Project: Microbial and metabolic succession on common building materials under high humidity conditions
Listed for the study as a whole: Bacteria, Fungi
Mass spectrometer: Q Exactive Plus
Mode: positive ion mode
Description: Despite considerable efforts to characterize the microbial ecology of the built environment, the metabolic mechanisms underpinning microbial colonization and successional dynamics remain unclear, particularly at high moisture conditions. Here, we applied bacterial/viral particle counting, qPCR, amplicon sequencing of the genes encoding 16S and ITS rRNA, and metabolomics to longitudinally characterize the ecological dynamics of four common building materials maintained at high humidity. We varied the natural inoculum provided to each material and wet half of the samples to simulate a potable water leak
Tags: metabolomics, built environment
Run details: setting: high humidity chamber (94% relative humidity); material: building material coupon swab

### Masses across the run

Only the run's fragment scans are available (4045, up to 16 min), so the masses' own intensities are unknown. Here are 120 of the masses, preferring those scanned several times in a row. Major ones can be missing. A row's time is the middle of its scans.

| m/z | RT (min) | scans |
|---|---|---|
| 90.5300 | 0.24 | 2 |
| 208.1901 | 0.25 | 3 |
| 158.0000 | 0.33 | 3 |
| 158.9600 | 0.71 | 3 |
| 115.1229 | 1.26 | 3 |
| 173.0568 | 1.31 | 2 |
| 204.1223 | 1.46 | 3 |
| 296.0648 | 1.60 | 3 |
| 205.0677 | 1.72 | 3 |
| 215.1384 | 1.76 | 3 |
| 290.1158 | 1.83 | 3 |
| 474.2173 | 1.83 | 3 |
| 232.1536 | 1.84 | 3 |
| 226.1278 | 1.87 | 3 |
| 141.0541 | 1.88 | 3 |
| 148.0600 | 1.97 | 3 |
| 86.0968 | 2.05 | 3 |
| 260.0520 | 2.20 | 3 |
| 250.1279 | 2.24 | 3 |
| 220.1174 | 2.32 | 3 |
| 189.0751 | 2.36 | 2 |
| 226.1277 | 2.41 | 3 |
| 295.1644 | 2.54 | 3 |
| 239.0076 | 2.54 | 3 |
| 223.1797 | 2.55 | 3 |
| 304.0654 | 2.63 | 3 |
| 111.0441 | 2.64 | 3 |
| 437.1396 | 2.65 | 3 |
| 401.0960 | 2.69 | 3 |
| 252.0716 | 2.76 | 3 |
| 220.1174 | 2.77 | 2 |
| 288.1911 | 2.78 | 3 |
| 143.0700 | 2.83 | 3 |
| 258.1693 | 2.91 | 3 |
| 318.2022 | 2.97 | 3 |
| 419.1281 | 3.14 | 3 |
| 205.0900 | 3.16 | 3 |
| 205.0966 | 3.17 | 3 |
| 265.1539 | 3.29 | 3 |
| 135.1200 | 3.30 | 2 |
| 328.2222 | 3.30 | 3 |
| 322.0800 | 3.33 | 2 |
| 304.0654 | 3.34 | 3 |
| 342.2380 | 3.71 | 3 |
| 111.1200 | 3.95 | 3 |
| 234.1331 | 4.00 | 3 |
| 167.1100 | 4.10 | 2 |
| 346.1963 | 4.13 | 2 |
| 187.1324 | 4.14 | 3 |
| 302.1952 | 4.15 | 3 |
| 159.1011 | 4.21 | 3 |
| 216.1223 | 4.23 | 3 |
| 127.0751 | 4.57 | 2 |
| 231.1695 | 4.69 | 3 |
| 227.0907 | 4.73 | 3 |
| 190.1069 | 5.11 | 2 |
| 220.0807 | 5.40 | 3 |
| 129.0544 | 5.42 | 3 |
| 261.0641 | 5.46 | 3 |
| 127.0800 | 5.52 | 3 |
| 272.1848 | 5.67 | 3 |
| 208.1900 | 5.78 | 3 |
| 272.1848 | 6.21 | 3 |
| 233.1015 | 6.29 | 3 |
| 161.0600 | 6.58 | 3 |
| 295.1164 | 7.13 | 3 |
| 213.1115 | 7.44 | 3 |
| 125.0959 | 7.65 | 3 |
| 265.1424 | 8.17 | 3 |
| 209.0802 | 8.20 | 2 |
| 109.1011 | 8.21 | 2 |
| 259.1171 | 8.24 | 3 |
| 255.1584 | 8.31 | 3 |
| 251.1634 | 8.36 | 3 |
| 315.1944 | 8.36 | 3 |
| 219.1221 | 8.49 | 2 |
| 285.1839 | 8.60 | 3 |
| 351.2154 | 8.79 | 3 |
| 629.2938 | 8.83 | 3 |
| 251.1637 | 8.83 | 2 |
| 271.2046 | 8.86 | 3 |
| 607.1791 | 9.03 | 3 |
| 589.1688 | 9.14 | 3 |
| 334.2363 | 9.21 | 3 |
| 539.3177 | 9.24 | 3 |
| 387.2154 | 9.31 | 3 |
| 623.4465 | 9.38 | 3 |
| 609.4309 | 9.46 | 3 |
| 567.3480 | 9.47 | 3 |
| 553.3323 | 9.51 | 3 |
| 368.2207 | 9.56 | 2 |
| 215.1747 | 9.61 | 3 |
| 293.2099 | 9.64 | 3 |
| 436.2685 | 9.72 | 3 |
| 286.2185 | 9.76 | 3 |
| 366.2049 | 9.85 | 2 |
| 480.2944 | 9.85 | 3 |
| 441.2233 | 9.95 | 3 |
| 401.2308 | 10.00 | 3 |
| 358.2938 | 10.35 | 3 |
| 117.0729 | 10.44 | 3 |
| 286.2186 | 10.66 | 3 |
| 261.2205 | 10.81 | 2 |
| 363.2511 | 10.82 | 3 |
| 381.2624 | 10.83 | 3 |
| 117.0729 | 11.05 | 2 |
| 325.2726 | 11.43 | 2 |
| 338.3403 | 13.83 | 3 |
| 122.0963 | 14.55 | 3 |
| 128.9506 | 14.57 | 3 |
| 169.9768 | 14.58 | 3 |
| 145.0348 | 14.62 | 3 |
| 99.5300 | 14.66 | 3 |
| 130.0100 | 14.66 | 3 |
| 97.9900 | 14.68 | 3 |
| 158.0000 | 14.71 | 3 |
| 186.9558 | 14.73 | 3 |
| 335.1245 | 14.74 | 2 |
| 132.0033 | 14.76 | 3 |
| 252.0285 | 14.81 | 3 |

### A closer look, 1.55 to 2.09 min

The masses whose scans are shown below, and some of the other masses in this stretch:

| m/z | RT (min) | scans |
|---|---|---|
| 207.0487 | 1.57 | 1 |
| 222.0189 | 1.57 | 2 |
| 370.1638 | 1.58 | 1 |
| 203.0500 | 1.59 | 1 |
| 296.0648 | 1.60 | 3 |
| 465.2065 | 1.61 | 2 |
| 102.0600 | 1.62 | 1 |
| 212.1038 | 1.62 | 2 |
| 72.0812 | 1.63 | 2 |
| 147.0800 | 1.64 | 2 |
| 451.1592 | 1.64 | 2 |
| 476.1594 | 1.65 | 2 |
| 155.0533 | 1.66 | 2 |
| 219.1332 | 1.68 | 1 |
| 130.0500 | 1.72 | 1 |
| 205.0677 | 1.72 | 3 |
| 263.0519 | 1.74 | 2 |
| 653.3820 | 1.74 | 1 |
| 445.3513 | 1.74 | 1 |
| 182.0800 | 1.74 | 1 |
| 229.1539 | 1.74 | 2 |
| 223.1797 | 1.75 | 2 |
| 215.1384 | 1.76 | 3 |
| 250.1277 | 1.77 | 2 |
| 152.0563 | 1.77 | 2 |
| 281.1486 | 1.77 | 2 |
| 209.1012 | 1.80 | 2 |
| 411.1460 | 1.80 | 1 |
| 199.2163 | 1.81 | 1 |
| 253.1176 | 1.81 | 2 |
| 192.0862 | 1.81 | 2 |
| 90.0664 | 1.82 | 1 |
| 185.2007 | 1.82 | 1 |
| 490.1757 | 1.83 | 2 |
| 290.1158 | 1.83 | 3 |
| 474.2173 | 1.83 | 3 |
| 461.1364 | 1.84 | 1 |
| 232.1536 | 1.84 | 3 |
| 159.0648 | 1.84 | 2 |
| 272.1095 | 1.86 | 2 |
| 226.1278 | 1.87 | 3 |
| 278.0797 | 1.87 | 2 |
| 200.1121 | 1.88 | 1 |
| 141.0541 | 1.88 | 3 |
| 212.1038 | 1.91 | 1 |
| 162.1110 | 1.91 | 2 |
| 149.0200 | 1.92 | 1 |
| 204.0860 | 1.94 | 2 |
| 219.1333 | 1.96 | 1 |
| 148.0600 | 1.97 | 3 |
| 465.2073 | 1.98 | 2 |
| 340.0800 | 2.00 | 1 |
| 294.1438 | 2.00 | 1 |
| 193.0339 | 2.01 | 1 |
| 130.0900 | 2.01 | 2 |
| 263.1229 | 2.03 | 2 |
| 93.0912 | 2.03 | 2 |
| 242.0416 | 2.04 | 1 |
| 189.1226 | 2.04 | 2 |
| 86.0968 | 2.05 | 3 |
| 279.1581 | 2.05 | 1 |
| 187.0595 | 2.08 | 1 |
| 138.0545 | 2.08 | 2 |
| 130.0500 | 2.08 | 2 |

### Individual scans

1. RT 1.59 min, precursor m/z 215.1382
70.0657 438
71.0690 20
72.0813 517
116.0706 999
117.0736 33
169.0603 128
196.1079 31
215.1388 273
[M+H]+, C10H18N2O3, CC(C)C(N)C(=O)N1CCCC1C(=O)O, Valylproline [level 2].
Peak formulas, by exact mass: 215.1388 C10H19N2O3+ precursor | 116.0706 C5H10NO2+ (*N1CCCC1C(=O)O) | 72.0813 C4H10N+ valine immonium | 70.0657 C4H8N+ pyrrolinium (proline/pyrrolidine immonium)

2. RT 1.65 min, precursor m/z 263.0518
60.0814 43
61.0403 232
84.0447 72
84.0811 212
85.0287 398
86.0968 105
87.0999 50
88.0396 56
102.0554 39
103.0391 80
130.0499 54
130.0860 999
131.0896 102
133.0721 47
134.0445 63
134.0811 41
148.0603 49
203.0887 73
Small ions: 130.0499 C5H8NO3+, 103.0391 C4H7O3+, 88.0396 C3H6NO2+, 85.0287 C4H5O2+. Often a marker: 85.0287 (the acylcarnitine marker); isomers are possible.

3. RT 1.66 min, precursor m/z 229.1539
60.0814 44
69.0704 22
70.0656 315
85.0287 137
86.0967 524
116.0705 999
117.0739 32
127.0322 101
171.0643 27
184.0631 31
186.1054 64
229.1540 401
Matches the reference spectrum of H-Ile-Pro-OH. Formula C11H20N2O3, ion [M+H]+, structure CCC(C)C(N)C(=O)N1CCCC1C(=O)O. Alternative with the same formula: Leucylproline (CC(C)CC(N)C(=O)N1CCCC1C(=O)O).
Peak formulas, by exact mass: 229.1540 C11H21N2O3+ precursor | 116.0705 C5H10NO2+ | 86.0967 C5H12N+ | 70.0656 C4H8N+ | 69.0704 C5H9+

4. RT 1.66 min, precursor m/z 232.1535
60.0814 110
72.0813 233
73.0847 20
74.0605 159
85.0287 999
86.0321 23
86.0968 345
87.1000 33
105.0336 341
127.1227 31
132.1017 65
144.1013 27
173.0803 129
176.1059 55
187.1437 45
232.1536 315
CAR 4:0, C11H21NO4, [M+H]+; acylcarnitine by its class-specific fragments.
Peak formulas, by exact mass: 232.1536 C11H22NO4+ precursor | 173.0803 C8H13O4+ (C3H9N lost) | 132.1017 C6H14NO2+ | 105.0336 C7H5O+ | 86.0968 C5H12N+ | 85.0287 C4H5O2+ | 74.0605 C3H8NO+ | 72.0813 C4H10N+ | 60.0814 C3H10N+

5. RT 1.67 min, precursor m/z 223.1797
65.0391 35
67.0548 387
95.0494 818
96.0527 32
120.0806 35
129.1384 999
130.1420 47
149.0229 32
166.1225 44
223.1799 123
Likely formula C13H22N2O ([M+H]+, ion C13H23N2O+).
Candidates for C13H22N2O [M+H]+, with the chance of each: Nigragillin, CC=CC=CC(=O)N1CC(C)N(C)CC1C: 0.28 | 1-(2,4,6-trimethylpiperazin-1-yl)hexa-2,4-dien-1-one, CC=CC=CC(=O)N1C(C)CN(C)CC1C: 0.10 | something else: 0.62
Peak formulas, by exact mass: 223.1799 C13H23N2O+ precursor | 166.1225 C10H16NO+ (C3H7N lost) | 129.1384 C7H17N2+ (C6H6O lost) | 95.0494 C6H7O+ | 67.0548 C5H7+

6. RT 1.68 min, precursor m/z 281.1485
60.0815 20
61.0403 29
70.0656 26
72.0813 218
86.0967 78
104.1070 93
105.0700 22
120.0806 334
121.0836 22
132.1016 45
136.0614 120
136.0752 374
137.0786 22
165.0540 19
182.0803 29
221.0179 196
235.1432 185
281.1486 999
Likely formula C14H20N2O4 ([M+H]+, ion C14H21N2O4+).
Candidates for C14H20N2O4 [M+H]+, with the chance of each: Val-Tyr, CC(C)C(N)C(=O)NC(Cc1ccc(O)cc1)C(=O)O: 0.17 | Tyrosyl-Valine, CC(C)C(NC(=O)C(N)Cc1ccc(O)cc1)C(=O)O: 0.04 | something else: 0.79
Peak formulas, by exact mass: 281.1486 C14H21N2O4+ precursor | 235.1432 C13H19N2O2+ (CH2O2 lost) | 182.0803 C9H12NO3+ (C5H9NO lost) | 165.0540 C9H9O3+ | 136.0752 C8H10NO+ | 136.0614 C4H10NO4+ | 132.1016 C6H14NO2+ | 120.0806 C8H10N+ | 105.0700 C8H9+ | 104.1070 C5H14NO+ | 86.0967 C5H12N+ | 72.0813 C4H10N+ | 70.0656 C4H8N+ | 60.0815 C3H10N+

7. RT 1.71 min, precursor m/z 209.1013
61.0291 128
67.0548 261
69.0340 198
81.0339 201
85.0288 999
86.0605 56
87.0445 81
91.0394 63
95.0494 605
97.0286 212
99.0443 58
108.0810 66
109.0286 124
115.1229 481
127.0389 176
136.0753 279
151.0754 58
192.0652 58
Likely formula C8H16O6 ([M+H]+, ion C8H17O6+). Class: Organooxygen compounds.
Candidates for C8H16O6 [M+H]+, with the chance of each: Eleutheroside C, CCOC1OC(CO)C(O)C(O)C1O: 0.18 | something else: 0.82
Peak formulas, by exact mass: 127.0389 C6H7O3+ | 109.0286 C6H5O2+ | 99.0443 C5H7O2+ | 97.0286 C5H5O2+ | 95.0494 C6H7O+ | 91.0394 C3H7O3+ | 87.0445 C4H7O2+ | 85.0288 C4H5O2+ | 81.0339 C5H5O+ | 69.0340 C4H5O+ | 67.0548 C5H7+ | 61.0291 C2H5O2+

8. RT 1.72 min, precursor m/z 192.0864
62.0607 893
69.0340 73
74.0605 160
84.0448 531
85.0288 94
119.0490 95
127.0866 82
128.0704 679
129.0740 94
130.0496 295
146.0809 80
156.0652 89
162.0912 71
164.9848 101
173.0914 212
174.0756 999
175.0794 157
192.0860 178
Likely formula C7H13NO5 ([M+H]+, ion C7H14NO5+).
Peak formulas, by exact mass: 192.0860 C7H14NO5+ precursor | 174.0756 C7H12NO4+ (H2O lost) | 156.0652 C7H10NO3+ (2 H2O lost) | 146.0809 C6H12NO3+ (CH2O2 lost) | 130.0496 C5H8NO3+ (C2H6O2 lost) | 128.0704 C6H10NO2+ (CH2O2 + H2O lost) | 85.0288 C4H5O2+ | 84.0448 C4H6NO+ | 74.0605 C3H8NO+ | 69.0340 C4H5O+ | 62.0607 C2H8NO+

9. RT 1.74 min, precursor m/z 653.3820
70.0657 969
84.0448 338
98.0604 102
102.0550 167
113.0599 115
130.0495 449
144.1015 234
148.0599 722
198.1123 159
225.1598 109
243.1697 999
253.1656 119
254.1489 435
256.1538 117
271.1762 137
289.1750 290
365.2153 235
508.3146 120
Small ions: 130.0495 C5H8NO3+, 113.0599 C6H9O2+, 102.0550 C4H8NO2+, 98.0604 C5H8NO+, 84.0448 C4H6NO+, 70.0657 C4H8N+. Often a marker: 84.0448 (glutamate or glutamine fragment), 70.0657 (proline immonium); isomers are possible.

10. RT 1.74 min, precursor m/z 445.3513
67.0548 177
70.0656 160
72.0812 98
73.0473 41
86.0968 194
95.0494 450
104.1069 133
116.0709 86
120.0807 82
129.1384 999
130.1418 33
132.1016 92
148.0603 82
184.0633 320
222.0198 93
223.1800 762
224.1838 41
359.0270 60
Appears at about the same time as scan 5, and together they fit one molecule, C13H22N2O, as [M+H]+ there and [2M+H]+ here. So this ion is probably C26H45N4O2+.
Peak formulas, by exact mass: 223.1800 C13H23N2O+ | 184.0633 C11H8N2O+• | 132.1016 C6H14NO2+ | 129.1384 C7H17N2+ | 120.0807 C8H10N+ | 116.0709 C5H10NO2+ | 104.1069 C5H14NO+ | 95.0494 C6H7O+ | 86.0968 C5H12N+ | 72.0812 C4H10N+ | 70.0656 C4H8N+ | 67.0548 C5H7+

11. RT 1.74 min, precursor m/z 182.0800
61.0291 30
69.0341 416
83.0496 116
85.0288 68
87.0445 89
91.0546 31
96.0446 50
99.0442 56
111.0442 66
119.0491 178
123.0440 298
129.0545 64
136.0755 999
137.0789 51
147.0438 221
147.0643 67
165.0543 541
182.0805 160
Formula C9H11NO3, ion [M+H]+. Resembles Tyrosine (NC(Cc1ccc(O)cc1)C(=O)O) but not peak for peak; possibly an isomer.
Peak formulas, by exact mass: 182.0805 C9H12NO3+ precursor | 165.0543 C9H9O3+ (NH3 lost) | 147.0438 C9H7O2+ (H2O + NH3 lost) | 136.0755 C8H10NO+ (CH2O2 lost) | 123.0440 C7H7O2+ (C2H5NO lost) | 119.0491 C8H7O+ (CH5NO2 lost) | 91.0546 C7H7+ (C2H5NO3 lost)

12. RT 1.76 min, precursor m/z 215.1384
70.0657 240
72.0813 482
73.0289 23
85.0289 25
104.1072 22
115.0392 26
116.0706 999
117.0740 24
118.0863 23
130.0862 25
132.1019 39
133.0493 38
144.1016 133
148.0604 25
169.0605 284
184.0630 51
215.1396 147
Tentative: Valylproline (C10H18N2O3, [M+H]+), CC(C)C(N)C(=O)N1CCCC1C(=O)O, or a close isomer.
Peak formulas, by exact mass: 215.1396 C10H19N2O3+ precursor | 130.0862 C6H12NO2+ (C4H7NO lost) | 118.0863 C5H12NO2+ (C5H7NO lost) | 116.0706 C5H10NO2+ (C5H9NO lost) | 72.0813 C4H10N+ | 70.0657 C4H8N+

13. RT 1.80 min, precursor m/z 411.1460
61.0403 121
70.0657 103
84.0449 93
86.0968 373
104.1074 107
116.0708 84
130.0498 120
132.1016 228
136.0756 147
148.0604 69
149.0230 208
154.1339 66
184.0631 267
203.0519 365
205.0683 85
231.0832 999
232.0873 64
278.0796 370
Neutral losses: C6H12O6 to 231.0832. Small ions: 154.1339 C8H16N3+, 130.0498 C5H8NO3+, 116.0708 C5H10NO2+, 104.1074 C5H14NO+, 86.0968 C5H12N+, 84.0449 C4H6NO+, 70.0657 C4H8N+. Often a marker: 86.0968 (leucine or isoleucine immonium); isomers are possible.

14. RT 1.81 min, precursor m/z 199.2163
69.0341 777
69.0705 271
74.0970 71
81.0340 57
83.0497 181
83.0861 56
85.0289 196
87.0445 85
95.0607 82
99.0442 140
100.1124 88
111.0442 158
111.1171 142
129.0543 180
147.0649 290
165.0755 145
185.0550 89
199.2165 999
Ion formula probably C12H27N2+. Much of the strong signal is not assigned to this ion.

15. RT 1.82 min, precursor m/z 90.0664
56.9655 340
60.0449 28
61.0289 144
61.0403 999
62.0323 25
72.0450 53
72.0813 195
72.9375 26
Small ions: 61.0289 C2H5O2+.

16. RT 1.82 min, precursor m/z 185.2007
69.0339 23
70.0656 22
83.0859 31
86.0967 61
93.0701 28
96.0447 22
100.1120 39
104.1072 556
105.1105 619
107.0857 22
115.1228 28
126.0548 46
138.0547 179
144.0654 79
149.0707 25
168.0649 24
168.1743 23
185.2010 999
Small ions: 100.1120 C6H14N+, 86.0967 C5H12N+, 83.0859 C6H11+.

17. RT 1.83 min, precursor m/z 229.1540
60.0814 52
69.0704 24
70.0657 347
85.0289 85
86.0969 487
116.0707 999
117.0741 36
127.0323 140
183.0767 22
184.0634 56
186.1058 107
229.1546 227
H-Ile-Pro-OH, C11H20N2O3, [M+H]+, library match (level 2). SMILES CCC(C)C(N)C(=O)N1CCCC1C(=O)O Ambiguous: Leucylproline (CC(C)CC(N)C(=O)N1CCCC1C(=O)O) fits too.
Peak formulas, by exact mass: 229.1546 C11H21N2O3+ precursor | 116.0707 C5H10NO2+ | 86.0969 C5H12N+ | 70.0657 C4H8N+ | 69.0704 C5H9+

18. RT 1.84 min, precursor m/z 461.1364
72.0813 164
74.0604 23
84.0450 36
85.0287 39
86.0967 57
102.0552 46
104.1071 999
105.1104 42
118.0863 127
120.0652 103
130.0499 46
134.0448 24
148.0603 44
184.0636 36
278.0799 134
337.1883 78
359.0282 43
Small ions: 120.0652 C4H10NO3+, 118.0863 C5H12NO2+, 104.1071 C5H14NO+, 86.0967 C5H12N+, 72.0813 C4H10N+. Often a marker: 104.1071 (choline); isomers are possible. Tentative formulas, best first: C22H25N2O7S+ 0.28.

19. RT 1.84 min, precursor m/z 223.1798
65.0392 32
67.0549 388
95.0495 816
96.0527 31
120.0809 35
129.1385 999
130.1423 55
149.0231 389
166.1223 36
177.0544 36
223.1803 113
Likely formula C13H22N2O ([M+H]+, ion C13H23N2O+).
Candidates for C13H22N2O [M+H]+, with the chance of each: Nigragillin, CC=CC=CC(=O)N1CC(C)N(C)CC1C: 0.28 | 1-(2,4,6-trimethylpiperazin-1-yl)hexa-2,4-dien-1-one, CC=CC=CC(=O)N1C(C)CN(C)CC1C: 0.10 | something else: 0.62
Peak formulas, by exact mass: 223.1803 C13H23N2O+ precursor | 129.1385 C7H17N2+ (C6H6O lost) | 95.0495 C6H7O+ | 67.0549 C5H7+

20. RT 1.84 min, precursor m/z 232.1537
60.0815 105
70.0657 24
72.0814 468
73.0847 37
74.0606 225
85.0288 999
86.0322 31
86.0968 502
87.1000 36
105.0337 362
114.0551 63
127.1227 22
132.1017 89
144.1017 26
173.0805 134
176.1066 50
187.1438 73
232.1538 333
Fragments are those of a acylcarnitine. Mass fits CAR 4:0, C11H21NO4, as [M+H]+.
Peak formulas, by exact mass: 232.1538 C11H22NO4+ precursor | 173.0805 C8H13O4+ (C3H9N lost) | 132.1017 C6H14NO2+ | 114.0551 C5H8NO2+ | 105.0337 C7H5O+ | 86.0968 C5H12N+ | 85.0288 C4H5O2+ | 74.0606 C3H8NO+ | 72.0814 C4H10N+ | 60.0815 C3H10N+

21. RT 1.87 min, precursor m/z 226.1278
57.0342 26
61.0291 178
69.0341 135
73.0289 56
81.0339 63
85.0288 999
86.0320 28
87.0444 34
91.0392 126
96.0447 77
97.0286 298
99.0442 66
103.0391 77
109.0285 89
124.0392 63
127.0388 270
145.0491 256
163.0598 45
Elutes with scan 7, and the two masses fit one molecule, C8H16O6, as [M+H]+ there and [M+NH4]+ here. That would make the ion C8H20NO6+.
Peak formulas, by exact mass: 163.0598 C6H11O5+ | 145.0491 C6H9O4+ | 127.0388 C6H7O3+ | 109.0285 C6H5O2+ | 103.0391 C4H7O3+ | 99.0442 C5H7O2+ | 97.0286 C5H5O2+ | 91.0392 C3H7O3+ | 85.0288 C4H5O2+ | 81.0339 C5H5O+ | 73.0289 C3H5O2+ | 69.0341 C4H5O+ | 61.0291 C2H5O2+

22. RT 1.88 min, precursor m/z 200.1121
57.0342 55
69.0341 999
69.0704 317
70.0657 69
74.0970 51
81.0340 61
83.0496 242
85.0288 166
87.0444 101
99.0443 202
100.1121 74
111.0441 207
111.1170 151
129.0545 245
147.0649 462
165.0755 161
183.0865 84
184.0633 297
Ion formula C6H18NO6+; adduct and structure open.
Peak formulas, by exact mass: 183.0865 C6H15O6+ (NH3 lost) | 165.0755 C6H13O5+ (H2O + NH3 lost) | 147.0649 C6H11O4+ (2 H2O + NH3 lost) | 129.0545 C6H9O3+ | 111.0441 C6H7O2+ | 99.0443 C5H7O2+ | 87.0444 C4H7O2+ | 85.0288 C4H5O2+ | 83.0496 C5H7O+ | 81.0340 C5H5O+ | 69.0704 C5H9+ | 69.0341 C4H5O+ | 57.0342 C3H5O+

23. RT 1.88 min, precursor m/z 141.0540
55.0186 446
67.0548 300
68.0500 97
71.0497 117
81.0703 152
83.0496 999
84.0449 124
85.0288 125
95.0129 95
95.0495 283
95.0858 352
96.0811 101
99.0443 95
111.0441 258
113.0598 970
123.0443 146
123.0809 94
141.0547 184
Ion formula C7H9O3+; adduct and structure open.
Peak formulas, by exact mass: 141.0547 C7H9O3+ precursor | 123.0443 C7H7O2+ (H2O lost) | 113.0598 C6H9O2+ (CO lost) | 111.0441 C6H7O2+ (CH2O lost) | 99.0443 C5H7O2+ (C2H2O lost) | 95.0495 C6H7O+ (CH2O2 lost) | 95.0129 C5H3O2+ (C2H6O lost) | 85.0288 C4H5O2+ (C3H4O lost) | 83.0496 C5H7O+ (C2H2O2 lost) | 71.0497 C4H7O+ (C3H2O2 lost) | 67.0548 C5H7+ (C2H2O3 lost) | 55.0186 C3H3O+ (C4H6O2 lost)

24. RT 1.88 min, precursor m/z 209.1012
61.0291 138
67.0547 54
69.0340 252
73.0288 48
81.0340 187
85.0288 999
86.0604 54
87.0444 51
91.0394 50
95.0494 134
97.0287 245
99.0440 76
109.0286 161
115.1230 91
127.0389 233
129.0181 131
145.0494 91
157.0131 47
Likely formula C8H16O6 ([M+H]+, ion C8H17O6+).
Candidates for C8H16O6 [M+H]+, with the chance of each: Eleutheroside C, CCOC1OC(CO)C(O)C(O)C1O: 0.35 | something else: 0.65
Peak formulas, by exact mass: 145.0494 C6H9O4+ | 129.0181 C5H5O4+ | 127.0389 C6H7O3+ | 109.0286 C6H5O2+ | 99.0440 C5H7O2+ | 97.0287 C5H5O2+ | 95.0494 C6H7O+ | 91.0394 C3H7O3+ | 87.0444 C4H7O2+ | 85.0288 C4H5O2+ | 81.0340 C5H5O+ | 73.0288 C3H5O2+ | 69.0340 C4H5O+ | 67.0547 C5H7+ | 61.0291 C2H5O2+

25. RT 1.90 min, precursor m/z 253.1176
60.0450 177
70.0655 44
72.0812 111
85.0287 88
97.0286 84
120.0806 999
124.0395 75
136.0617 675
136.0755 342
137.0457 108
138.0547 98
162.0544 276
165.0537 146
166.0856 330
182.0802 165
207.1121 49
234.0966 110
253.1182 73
Likely Ser-phe, NC(CO)C(=O)NC(Cc1ccccc1)C(=O)O or a close isomer (C12H16N2O4, [M+H]+). Class: Carboxylic acids and derivatives.
Candidates for C12H16N2O4 [M+H]+, with the chance of each: Ser-phe, NC(CO)C(=O)NC(Cc1ccccc1)C(=O)O: 0.35 | something else: 0.65
Peak formulas, by exact mass: 253.1182 C12H17N2O4+ precursor | 207.1121 C11H15N2O2+ (CH2O2 lost) | 166.0856 C9H12NO2+ (C3H5NO2 lost) | 162.0544 C9H8NO2+ (C3H9NO2 lost) | 138.0547 C7H8NO2+ | 136.0755 C8H10NO+ | 124.0395 C6H6NO2+ | 120.0806 C8H10N+ | 97.0286 C5H5O2+ | 85.0287 C4H5O2+ | 72.0812 C4H10N+ | 70.0655 C4H8N+ | 60.0450 C2H6NO+

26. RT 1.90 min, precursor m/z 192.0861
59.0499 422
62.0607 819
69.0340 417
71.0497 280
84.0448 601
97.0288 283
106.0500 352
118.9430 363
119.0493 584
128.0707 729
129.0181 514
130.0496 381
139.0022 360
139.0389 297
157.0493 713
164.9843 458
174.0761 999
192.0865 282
Likely formula C7H13NO5 ([M+H]+, ion C7H14NO5+).
Peak formulas, by exact mass: 192.0865 C7H14NO5+ precursor | 174.0761 C7H12NO4+ (H2O lost) | 157.0493 C7H9O4+ (H2O + NH3 lost) | 139.0389 C7H7O3+ (2 H2O + NH3 lost) | 130.0496 C5H8NO3+ (C2H6O2 lost) | 129.0181 C5H5O4+ | 128.0707 C6H10NO2+ (CH2O2 + H2O lost) | 106.0500 C3H8NO3+ (C4H6O2 lost) | 97.0288 C5H5O2+ | 84.0448 C4H6NO+ | 71.0497 C4H7O+ | 69.0340 C4H5O+ | 62.0607 C2H8NO+ | 59.0499 C3H7O+

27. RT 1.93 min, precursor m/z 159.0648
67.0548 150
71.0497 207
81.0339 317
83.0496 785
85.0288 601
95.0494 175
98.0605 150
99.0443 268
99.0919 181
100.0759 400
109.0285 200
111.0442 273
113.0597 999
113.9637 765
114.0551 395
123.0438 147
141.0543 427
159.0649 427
Neutral losses: H2O to 141.0543, CH2O2 to 113.0597, C2H4O2 to 99.0443, CH2O2 + H2O to 95.0494. Small ions: 114.0551 C5H8NO2+, 113.0597 C6H9O2+, 111.0442 C6H7O2+, 99.0443 C5H7O2+, 98.0605 C5H8NO+, 95.0494 C6H7O+, 85.0288 C4H5O2+, 83.0496 C5H7O+, 81.0339 C5H5O+, 71.0497 C4H7O+, 67.0548 C5H7+.

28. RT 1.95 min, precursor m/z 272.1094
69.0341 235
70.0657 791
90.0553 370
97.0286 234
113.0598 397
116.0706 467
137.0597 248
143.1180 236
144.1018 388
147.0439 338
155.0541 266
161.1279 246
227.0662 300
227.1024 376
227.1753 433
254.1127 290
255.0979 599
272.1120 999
Ion formula probably C10H19NNaO6+. This ion alone may not settle the call.
Peak formulas, by exact mass: 272.1120 C10H19NNaO6+ precursor | 155.0541 C4H11O6+ | 147.0439 C9H7O2+ | 144.1018 C7H14NO2+ | 137.0597 C8H9O2+ | 116.0706 C5H10NO2+ | 113.0598 C6H9O2+ | 97.0286 C5H5O2+ | 90.0553 C3H8NO2+ | 70.0657 C4H8N+ | 69.0341 C4H5O+

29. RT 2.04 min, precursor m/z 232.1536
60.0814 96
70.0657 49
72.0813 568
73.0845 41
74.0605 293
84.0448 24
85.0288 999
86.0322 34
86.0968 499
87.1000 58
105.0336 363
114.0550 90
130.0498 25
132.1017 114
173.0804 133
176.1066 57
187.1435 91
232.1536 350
Fragments are those of a acylcarnitine. Mass fits CAR 4:0, C11H21NO4, as [M+H]+. The spectrum gives chain length, not branching or attachment site.
Peak formulas, by exact mass: 232.1536 C11H22NO4+ precursor | 173.0804 C8H13O4+ (C3H9N lost) | 132.1017 C6H14NO2+ | 114.0550 C5H8NO2+ | 105.0336 C7H5O+ | 86.0968 C5H12N+ | 85.0288 C4H5O2+ | 74.0605 C3H8NO+ | 72.0813 C4H10N+ | 70.0657 C4H8N+ | 60.0814 C3H10N+

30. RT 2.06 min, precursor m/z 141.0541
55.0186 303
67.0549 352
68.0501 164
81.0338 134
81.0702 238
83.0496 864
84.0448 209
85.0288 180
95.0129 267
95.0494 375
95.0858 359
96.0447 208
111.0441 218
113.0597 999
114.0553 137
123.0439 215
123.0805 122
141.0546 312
Ion formula C7H9O3+; adduct and structure open.
Peak formulas, by exact mass: 141.0546 C7H9O3+ precursor | 123.0439 C7H7O2+ (H2O lost) | 113.0597 C6H9O2+ (CO lost) | 111.0441 C6H7O2+ (CH2O lost) | 95.0494 C6H7O+ (CH2O2 lost) | 95.0129 C5H3O2+ (C2H6O lost) | 85.0288 C4H5O2+ (C3H4O lost) | 83.0496 C5H7O+ (C2H2O2 lost) | 81.0338 C5H5O+ (C2H4O2 lost) | 67.0549 C5H7+ (C2H2O3 lost) | 55.0186 C3H3O+ (C4H6O2 lost)

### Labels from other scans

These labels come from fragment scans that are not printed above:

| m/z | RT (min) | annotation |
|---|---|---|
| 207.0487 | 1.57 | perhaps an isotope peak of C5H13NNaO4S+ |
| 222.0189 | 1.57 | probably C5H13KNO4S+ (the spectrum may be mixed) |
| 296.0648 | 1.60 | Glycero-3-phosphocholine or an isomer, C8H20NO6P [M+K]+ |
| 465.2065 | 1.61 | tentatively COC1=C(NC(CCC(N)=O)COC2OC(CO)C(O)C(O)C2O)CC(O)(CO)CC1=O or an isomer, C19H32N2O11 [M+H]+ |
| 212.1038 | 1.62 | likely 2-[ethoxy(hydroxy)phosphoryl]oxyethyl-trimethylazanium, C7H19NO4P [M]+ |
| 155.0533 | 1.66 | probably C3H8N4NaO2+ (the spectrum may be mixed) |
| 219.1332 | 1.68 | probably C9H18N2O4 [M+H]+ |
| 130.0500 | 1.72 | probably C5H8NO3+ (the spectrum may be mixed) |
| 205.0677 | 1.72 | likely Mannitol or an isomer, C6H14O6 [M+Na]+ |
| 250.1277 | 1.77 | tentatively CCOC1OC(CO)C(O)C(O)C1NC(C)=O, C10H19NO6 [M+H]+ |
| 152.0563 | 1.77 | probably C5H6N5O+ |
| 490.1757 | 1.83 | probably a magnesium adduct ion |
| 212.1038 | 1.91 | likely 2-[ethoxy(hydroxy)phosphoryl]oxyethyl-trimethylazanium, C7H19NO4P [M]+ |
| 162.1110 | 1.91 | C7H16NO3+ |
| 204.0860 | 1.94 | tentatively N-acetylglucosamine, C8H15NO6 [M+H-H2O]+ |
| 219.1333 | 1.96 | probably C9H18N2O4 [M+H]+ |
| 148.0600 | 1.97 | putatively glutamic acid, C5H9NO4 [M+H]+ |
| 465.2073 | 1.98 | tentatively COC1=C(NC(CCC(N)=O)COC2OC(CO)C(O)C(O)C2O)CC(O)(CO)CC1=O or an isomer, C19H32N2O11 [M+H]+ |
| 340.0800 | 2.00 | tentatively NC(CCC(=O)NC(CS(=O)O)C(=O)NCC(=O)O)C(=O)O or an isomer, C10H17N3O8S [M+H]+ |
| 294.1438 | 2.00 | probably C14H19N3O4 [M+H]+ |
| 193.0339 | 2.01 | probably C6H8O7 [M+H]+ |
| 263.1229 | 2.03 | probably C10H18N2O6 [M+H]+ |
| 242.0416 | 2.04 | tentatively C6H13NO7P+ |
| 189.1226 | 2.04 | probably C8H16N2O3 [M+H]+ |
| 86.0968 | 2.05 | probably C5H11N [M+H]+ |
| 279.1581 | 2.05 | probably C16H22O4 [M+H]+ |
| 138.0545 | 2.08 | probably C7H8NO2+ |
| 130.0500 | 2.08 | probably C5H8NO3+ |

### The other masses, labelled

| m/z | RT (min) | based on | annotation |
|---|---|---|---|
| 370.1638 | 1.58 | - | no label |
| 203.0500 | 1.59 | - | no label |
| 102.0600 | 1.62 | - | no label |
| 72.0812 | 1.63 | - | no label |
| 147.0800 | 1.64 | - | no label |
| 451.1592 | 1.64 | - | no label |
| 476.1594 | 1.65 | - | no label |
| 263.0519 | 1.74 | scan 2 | no label |
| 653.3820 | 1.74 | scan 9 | no label |
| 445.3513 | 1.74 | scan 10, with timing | probably [2M+H]+ of the molecule that gives 223.1797 (C13H22N2O) |
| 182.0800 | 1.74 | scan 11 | tentatively Tyrosine or an isomer, C9H11NO3 [M+H]+ |
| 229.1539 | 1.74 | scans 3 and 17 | putatively H-Ile-Pro-OH or an isomer, C11H20N2O3 [M+H]+ |
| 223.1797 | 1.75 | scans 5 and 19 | probably C13H22N2O [M+H]+ |
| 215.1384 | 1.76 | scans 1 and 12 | putatively Valylproline, C10H18N2O3 [M+H]+ |
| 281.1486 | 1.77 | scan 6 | probably C14H20N2O4 [M+H]+ |
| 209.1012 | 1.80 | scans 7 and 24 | probably C8H16O6 [M+H]+ |
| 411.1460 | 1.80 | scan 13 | no label |
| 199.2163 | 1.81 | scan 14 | tentatively C12H27N2+ (the spectrum may be mixed) |
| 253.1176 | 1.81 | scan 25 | likely Ser-phe or an isomer, C12H16N2O4 [M+H]+ |
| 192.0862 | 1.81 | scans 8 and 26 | probably C7H13NO5 [M+H]+ |
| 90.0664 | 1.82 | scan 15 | no label |
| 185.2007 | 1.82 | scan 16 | no label |
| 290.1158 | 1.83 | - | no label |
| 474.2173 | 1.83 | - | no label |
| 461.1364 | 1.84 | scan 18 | no label |
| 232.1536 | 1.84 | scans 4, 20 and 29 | CAR 4:0, C11H21NO4 [M+H]+ |
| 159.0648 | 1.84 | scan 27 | no label |
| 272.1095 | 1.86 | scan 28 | tentatively C10H19NNaO6+ |
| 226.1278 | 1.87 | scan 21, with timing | probably [M+NH4]+ of the molecule that gives 209.1012 (C8H16O6) |
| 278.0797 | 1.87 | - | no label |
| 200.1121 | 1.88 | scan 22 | C6H18NO6+ |
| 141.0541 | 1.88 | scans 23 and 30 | C7H9O3+ |
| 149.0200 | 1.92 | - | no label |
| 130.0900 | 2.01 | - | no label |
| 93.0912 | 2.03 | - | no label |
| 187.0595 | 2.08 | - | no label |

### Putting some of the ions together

- At 1.75 min, 2 masses probably come from one molecule, C13H22N2O: 223.1797 [M+H]+ and 445.3513 [2M+H]+.
- At 1.80 min, 2 masses probably come from one molecule, C8H16O6: 209.1012 [M+H]+ and 226.1278 [M+NH4]+.